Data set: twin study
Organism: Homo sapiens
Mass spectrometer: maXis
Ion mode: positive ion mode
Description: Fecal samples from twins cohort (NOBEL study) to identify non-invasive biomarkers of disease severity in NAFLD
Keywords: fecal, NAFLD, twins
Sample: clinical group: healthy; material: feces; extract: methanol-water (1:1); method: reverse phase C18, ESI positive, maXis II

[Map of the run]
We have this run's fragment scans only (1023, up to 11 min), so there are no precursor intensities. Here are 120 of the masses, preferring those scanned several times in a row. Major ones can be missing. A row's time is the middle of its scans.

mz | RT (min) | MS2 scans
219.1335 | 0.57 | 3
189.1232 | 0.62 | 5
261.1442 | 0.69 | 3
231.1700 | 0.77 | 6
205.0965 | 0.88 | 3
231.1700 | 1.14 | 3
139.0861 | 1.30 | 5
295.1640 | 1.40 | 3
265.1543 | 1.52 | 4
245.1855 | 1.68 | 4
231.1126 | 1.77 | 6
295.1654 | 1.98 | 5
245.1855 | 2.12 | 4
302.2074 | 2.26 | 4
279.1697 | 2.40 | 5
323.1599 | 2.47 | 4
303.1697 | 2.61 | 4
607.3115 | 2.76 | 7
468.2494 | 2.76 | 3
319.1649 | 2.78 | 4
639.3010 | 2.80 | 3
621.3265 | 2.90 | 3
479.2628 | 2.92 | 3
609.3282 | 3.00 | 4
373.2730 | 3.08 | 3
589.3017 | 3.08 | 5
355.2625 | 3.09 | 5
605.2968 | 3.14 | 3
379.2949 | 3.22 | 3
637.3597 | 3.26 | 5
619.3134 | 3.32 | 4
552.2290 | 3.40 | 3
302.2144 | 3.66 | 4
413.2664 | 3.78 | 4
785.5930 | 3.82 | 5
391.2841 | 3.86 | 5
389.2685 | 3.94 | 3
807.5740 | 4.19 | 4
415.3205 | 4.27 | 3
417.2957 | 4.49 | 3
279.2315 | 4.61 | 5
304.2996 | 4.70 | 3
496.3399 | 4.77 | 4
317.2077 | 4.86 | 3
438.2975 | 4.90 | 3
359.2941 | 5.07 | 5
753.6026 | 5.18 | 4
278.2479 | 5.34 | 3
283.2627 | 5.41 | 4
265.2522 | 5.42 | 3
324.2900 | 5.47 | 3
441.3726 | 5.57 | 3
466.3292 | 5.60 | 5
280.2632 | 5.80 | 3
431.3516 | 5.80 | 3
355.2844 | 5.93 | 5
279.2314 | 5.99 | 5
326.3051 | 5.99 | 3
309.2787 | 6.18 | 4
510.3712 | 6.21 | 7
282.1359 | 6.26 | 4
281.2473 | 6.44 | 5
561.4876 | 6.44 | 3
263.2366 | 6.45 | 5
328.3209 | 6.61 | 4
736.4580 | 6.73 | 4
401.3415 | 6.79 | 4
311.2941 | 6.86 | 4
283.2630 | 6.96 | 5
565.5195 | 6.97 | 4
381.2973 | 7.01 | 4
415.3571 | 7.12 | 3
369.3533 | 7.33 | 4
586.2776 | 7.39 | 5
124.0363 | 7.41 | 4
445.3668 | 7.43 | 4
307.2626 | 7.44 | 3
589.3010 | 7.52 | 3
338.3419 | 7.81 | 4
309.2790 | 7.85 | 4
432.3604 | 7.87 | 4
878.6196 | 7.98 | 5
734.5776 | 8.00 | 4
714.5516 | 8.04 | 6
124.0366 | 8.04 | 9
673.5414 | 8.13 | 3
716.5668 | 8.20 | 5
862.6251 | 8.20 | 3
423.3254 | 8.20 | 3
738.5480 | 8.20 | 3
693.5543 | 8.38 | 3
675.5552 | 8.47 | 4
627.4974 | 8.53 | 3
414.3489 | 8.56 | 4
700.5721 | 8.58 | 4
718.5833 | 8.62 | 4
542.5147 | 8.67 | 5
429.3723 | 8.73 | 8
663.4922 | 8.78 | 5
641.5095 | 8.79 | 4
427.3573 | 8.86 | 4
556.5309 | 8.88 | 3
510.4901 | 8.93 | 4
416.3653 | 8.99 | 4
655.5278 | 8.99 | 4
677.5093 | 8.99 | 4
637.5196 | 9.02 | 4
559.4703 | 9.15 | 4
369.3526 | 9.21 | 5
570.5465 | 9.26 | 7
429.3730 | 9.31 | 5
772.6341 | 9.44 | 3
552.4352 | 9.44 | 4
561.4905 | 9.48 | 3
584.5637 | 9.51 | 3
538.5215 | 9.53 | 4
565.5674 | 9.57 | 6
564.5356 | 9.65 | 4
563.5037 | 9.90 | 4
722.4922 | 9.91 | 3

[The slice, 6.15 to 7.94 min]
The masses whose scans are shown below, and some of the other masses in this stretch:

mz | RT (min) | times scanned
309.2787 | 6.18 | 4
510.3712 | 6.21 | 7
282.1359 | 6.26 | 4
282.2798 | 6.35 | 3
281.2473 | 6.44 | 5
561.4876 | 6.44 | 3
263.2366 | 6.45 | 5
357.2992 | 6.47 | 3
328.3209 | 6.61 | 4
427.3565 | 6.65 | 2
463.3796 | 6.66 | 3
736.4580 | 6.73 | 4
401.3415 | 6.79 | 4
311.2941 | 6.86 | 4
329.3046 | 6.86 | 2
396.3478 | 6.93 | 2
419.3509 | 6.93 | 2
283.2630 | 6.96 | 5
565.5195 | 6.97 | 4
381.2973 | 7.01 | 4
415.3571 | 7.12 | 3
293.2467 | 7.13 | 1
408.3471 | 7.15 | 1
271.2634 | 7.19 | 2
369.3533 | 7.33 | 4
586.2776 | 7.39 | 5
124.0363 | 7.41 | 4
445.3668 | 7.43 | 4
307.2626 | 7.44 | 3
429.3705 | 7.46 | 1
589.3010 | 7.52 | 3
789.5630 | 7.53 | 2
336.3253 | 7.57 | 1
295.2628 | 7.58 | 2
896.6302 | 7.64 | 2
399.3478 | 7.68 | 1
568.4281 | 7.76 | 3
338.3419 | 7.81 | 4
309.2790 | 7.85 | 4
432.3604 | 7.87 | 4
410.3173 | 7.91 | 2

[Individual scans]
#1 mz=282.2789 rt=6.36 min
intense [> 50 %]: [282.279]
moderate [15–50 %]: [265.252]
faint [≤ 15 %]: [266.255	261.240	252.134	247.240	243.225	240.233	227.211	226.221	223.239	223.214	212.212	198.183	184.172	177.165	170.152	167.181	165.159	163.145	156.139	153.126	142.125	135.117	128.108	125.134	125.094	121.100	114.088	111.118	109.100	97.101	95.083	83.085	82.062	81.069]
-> The ion is C18H36NO+. Confidence 1.00.
Fragment ions:
  81.069 C6H9+
  83.085 C6H11+
  97.101 C7H13+
  121.100 C9H13+
  135.117 C10H15+
  153.126 C10H17O+
  156.139 C9H18NO+
  240.233 C15H30NO+ loss of C3H6
  247.240 C18H31+ loss of H2O + NH3
  265.252 C18H33O+ loss of NH3
  282.279 precursor

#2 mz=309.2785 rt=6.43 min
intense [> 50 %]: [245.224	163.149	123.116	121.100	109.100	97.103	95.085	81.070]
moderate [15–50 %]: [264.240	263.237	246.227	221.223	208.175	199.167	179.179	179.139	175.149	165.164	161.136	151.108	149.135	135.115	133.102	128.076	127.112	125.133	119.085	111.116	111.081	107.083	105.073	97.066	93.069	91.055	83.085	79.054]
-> The ion is C20H37O2+. Confidence 1.00. Likely class: Fatty Acyls.
Fragment ions:
  79.054 C6H7+
  81.070 C6H9+
  83.085 C6H11+
  91.055 C7H7+
  93.069 C7H9+
  95.085 C7H11+
  111.081 C7H11O+
  111.116 C8H15+
  119.085 C9H11+
  121.100 C9H13+
  123.116 C9H15+
  125.133 C9H17+
  127.112 C8H15O+
  133.102 C10H13+
  165.164 C12H21+
  179.179 C13H23+
  263.237 C18H31O+ loss of C2H6O

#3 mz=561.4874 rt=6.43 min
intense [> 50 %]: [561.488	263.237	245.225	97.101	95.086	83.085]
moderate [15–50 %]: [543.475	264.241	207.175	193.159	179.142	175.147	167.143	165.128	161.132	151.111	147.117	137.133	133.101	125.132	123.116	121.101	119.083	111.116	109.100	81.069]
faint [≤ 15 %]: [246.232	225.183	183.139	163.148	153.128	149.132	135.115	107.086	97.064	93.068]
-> The ion is C36H65O4+. Confidence 1.00. Likely class: Fatty Acyls.
Fragment ions:
  81.069 C6H9+
  83.085 C6H11+
  95.086 C7H11+
  97.064 C6H9O+
  97.101 C7H13+
  107.086 C8H11+
  111.116 C8H15+
  121.101 C9H13+
  123.116 C9H15+
  125.132 C9H17+
  133.101 C10H13+
  137.133 C10H17+
  147.117 C11H15+
  149.132 C11H17+
  151.111 C10H15O+
  153.128 C10H17O+
  161.132 C12H17+
  163.148 C12H19+
  165.128 C11H17O+
  167.143 C11H19O+
  175.147 C13H19+
  179.142 C12H19O+
  193.159 C13H21O+
  207.175 C14H23O+
  225.183 C14H25O2+
  245.225 C18H29+
  263.237 C18H31O+
  543.475 C36H63O3+ loss of H2O
  561.488 precursor

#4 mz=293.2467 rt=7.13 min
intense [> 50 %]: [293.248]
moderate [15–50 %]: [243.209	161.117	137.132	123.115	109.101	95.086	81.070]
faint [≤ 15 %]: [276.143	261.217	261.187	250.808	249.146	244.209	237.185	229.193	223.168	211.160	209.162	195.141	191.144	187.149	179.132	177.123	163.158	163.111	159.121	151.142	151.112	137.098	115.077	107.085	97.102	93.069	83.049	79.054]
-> The ion is C19H33O2+. Confidence 0.99.
Fragment ions:
  79.054 C6H7+
  81.070 C6H9+
  83.049 C5H7O+
  93.069 C7H9+
  95.086 C7H11+
  107.085 C8H11+
  109.101 C8H13+
  137.132 C10H17+
  151.112 C10H15O+
  163.111 C11H15O+
  191.144 C13H19O+
  223.168 C14H23O2+ loss of C5H10
  237.185 C15H25O2+ loss of C4H8
  243.209 C18H27+
  293.248 precursor

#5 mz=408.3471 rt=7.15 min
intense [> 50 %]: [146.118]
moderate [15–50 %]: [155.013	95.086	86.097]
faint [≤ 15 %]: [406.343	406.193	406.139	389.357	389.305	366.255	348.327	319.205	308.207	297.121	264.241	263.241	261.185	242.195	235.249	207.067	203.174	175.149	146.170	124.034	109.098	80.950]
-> Likely formula C25H45NO3 ([M+H]+, ion C25H46NO3+). Confidence 0.88.
Ranked candidates for C25H45NO3 [M+H]+:
  CCCCCC=CCC=CCCCCCCCC(=O)NC(CC(C)C)C(=O)OC (0.22)
  something else (0.78)
Fragment ions:
  95.086 C7H11+
  146.118 C7H16NO2+
  348.327 C23H42NO+ loss of C2H4O2

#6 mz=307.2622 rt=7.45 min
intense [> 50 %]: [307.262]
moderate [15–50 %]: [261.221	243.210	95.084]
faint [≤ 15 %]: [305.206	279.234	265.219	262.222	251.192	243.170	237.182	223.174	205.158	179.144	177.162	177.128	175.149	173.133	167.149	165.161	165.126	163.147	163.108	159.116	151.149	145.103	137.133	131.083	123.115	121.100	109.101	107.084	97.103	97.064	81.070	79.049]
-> A weak lead: FA 18:3 ethyl ester, C20H34O2, [M+H]+. A better scan would help confirm this. Confidence 0.60.
Fragment ions:
  81.070 C6H9+
  95.084 C7H11+
  97.064 C6H9O+
  107.084 C8H11+
  109.101 C8H13+
  121.100 C9H13+
  137.133 C10H17+
  151.149 C11H19+
  159.116 C12H15+
  205.158 C14H21O+
  243.210 C18H27+
  261.221 C18H29O+ loss of C2H6O
  307.262 precursor

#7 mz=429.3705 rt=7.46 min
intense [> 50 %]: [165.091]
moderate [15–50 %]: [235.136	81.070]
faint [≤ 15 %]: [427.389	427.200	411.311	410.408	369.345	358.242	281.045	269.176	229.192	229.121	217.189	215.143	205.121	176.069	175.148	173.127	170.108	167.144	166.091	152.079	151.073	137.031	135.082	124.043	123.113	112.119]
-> Likely formula C29H48O2 ([M+H]+, ion C29H49O2+). A better scan would help confirm this. Confidence 0.75.
Ranked candidates for C29H48O2 [M+H]+:
  Cc1c(C)c2c(c(C)c1O)CCC(C)(C=CCC(C)CCCC(C)CCCC(C)C)O2 (0.15)
  Cc1c(C)c2c(c(C)c1O)CCC(C)(CCCC(C)CCCC(C)CCC1CC1C)O2 (0.04)
  C=C(C)C(CCC(C)CCCC(C)C)CCC1(C)CCc2c(C)c(O)c(C)c(C)c2O1 (0.04)
  CCCCCCCCCCCCCC=CCC1(C)CCc2c(C)c(O)c(C)c(C)c2O1 (0.03)
  something else (0.74)
Fragment ions:
  81.070 C6H9+
  165.091 C10H13O2+
  170.108 C13H14+•
  175.148 C13H19+
  215.143 C15H19O+

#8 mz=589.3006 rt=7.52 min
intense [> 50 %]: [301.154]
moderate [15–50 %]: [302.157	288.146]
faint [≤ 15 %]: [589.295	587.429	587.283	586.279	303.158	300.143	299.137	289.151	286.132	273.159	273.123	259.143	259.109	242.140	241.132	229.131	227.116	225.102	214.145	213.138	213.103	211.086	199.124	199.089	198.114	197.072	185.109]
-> Likely formula C33H40N4O6 ([M+H]+, ion C33H41N4O6+). Confidence 0.76.
Ranked candidates for C33H40N4O6 [M+H]+:
  CCC1=C(C)C(=Cc2[nH]c(Cc3[nH]c(C=C4NC(=O)C(CC)=C4C)c(C)c3CCC(=O)O)c(CCC(=O)O)c2C)NC1=O (0.25)
  CCC1=C(C)C(=Cc2[nH]c(Cc3[nH]c(C=C4NC(=O)C(C)=C4CC)c(C)c3CCC(=O)O)c(CCC(=O)O)c2C)NC1=O (0.20)
  CCC1=C(C)C(=O)N=C1Cc1[nH]c(Cc2[nH]c(CC3=NC(=O)C(C)=C3CC)c(C)c2CCC(=O)O)c(CCC(=O)O)c1C (0.06)
  CCC1=C(C)C(=O)NC1=Cc1[nH]c(Cc2[nH]c(CC3=NC(=O)C(C)=C3CC)c(CCC(=O)O)c2C)c(C)c1CCC(=O)O (0.04)
  something else (0.45)
Fragment ions:
  273.159 C16H21N2O2+
  288.146 C16H20N2O3+•
  299.137 C17H19N2O3+
  301.154 C17H21N2O3+
  589.295 precursor

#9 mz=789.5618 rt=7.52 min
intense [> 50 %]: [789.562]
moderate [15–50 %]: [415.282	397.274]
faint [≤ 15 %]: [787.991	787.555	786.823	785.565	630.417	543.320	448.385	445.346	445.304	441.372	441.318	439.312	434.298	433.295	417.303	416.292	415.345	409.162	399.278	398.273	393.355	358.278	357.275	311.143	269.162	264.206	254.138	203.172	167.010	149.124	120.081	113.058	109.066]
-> Best ion formula, uncertain: C48H78NaO7+. Confidence 0.62.
Fragment ions:
  311.143 C23H19O+
  357.275 C22H38NaO2+
  397.274 C26H37O3+
  416.292 C26H40O4+•
  433.295 C26H41O5+
  789.562 precursor

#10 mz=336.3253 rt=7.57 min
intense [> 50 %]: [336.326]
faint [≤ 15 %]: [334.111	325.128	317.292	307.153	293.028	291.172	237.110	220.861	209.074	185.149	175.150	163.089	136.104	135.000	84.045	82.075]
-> The ion is C22H42NO+. A better scan would help confirm this.

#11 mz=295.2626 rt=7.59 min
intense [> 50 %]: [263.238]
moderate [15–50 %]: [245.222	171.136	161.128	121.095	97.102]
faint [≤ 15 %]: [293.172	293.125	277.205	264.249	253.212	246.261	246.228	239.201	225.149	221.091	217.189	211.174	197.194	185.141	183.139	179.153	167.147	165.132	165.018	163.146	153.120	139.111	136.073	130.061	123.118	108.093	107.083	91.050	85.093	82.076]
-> Likely the lipid FA 18:2 methyl ester (C19H34O2, [M+H]+).

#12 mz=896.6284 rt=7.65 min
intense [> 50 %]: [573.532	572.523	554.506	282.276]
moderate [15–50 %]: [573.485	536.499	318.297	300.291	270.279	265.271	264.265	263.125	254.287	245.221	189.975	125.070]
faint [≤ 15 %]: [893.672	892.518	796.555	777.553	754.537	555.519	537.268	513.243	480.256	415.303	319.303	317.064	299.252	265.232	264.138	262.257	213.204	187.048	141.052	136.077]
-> Best ion formula, uncertain: C46H90NO15+.

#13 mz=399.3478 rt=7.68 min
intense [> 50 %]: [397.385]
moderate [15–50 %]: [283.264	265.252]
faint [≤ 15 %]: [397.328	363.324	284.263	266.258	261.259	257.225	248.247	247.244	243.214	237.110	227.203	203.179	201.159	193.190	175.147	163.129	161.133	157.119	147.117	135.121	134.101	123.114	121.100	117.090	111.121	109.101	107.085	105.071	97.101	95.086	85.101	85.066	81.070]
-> Best ion formula, uncertain: C24H47O4+. A better scan would help confirm this.

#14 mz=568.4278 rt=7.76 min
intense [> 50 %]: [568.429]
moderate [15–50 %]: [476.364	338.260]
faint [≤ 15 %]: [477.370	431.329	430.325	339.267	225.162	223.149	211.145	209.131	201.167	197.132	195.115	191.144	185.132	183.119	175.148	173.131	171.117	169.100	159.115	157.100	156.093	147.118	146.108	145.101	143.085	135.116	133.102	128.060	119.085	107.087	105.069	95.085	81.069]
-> Low-mass fragments fit 171.117 C13H15+, 157.100 C12H13+, 145.101 C11H13+, 143.085 C11H11+, 135.116 C10H15+, 133.102 C10H13+, 119.085 C9H11+, 105.069 C8H9+, 95.085 C7H11+.

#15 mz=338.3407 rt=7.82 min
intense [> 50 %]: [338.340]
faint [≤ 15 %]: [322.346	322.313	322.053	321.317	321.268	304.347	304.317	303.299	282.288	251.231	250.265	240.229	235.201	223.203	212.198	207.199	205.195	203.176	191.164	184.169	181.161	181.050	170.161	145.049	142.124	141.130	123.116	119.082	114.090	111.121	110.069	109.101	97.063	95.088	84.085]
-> The ion is C22H44NO+.

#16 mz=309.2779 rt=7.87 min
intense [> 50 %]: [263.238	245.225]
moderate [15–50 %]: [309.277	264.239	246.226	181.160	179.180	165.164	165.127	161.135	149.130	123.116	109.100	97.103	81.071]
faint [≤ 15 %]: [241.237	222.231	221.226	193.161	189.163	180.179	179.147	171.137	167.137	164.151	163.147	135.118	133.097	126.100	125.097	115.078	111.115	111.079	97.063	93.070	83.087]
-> A weak lead: FA 18:2 ethyl ester, C20H36O2, [M+H]+. A better scan would help confirm this. Confidence 0.69.
Fragment ions:
  93.070 C7H9+
  109.100 C8H13+
  123.116 C9H15+
  125.097 C8H13O+
  165.127 C11H17O+
  165.164 C12H21+
  171.137 C10H19O2+
  221.226 C16H29+ loss of C4H8O2
  245.225 C18H29+
  263.238 C18H31O+ loss of C2H6O
  309.277 precursor

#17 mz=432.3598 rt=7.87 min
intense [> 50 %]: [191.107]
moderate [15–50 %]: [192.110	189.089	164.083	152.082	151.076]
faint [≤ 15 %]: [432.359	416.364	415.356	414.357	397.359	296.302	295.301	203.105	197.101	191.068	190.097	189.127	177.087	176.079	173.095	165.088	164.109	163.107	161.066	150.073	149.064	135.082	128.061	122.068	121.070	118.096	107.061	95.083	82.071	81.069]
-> Tentative formulas, best first: C24H51NO3P+ 0.12.

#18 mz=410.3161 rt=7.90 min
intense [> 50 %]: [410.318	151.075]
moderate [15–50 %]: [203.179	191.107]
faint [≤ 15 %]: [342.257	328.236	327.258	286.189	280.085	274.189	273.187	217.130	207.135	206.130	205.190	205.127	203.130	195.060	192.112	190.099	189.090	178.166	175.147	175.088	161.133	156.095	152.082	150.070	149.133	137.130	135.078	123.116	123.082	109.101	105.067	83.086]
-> Low-mass fragments fit 161.133 C12H17+, 149.133 C11H17+, 123.116 C9H15+, 109.101 C8H13+, 83.086 C6H11+.

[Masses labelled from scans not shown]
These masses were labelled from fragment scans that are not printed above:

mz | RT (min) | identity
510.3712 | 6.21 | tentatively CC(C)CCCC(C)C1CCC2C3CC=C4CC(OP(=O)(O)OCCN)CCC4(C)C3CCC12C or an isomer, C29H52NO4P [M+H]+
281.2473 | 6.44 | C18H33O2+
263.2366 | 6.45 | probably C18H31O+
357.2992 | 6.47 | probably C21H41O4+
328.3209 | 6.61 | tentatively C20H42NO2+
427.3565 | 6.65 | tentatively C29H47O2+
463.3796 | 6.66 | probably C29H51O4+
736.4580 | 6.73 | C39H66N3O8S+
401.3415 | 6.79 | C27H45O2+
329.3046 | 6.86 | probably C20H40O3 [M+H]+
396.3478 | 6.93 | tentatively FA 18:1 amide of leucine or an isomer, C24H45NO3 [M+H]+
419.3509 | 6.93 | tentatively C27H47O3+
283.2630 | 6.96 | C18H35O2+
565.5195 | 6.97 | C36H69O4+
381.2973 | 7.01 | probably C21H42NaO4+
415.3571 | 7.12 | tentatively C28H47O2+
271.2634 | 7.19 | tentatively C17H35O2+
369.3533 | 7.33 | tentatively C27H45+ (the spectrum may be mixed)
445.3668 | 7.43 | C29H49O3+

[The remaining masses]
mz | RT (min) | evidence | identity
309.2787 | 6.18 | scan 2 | C20H37O2+
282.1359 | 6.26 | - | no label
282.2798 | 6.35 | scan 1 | C18H36NO+
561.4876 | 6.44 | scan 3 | C36H65O4+
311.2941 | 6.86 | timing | probably [M+H-H2O]+ of the molecule that gives 329.3046 (C20H40O3)
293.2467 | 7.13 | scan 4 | C19H33O2+
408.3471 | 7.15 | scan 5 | probably C25H45NO3 [M+H]+
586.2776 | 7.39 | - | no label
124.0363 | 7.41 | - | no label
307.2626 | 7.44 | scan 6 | tentatively FA 18:3 ethyl ester, C20H34O2 [M+H]+
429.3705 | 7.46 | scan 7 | probably C29H48O2 [M+H]+
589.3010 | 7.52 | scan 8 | probably C33H40N4O6 [M+H]+
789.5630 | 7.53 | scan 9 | tentatively C48H78NaO7+
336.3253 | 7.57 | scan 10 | probably C22H42NO+
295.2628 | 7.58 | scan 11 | likely FA 18:2 methyl ester, C19H34O2 [M+H]+
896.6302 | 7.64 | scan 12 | tentatively C46H90NO15+
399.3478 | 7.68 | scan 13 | tentatively C24H47O4+
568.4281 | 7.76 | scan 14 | no label
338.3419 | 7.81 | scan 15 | probably C22H44NO+
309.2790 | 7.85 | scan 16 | tentatively FA 18:2 ethyl ester, C20H36O2 [M+H]+
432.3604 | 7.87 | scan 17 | no label
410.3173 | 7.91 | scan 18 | no label

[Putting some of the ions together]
- At 6.86 min, 2 masses probably come from one molecule, C20H40O3: 329.3046 [M+H]+ and 311.2941 [M+H-H2O]+.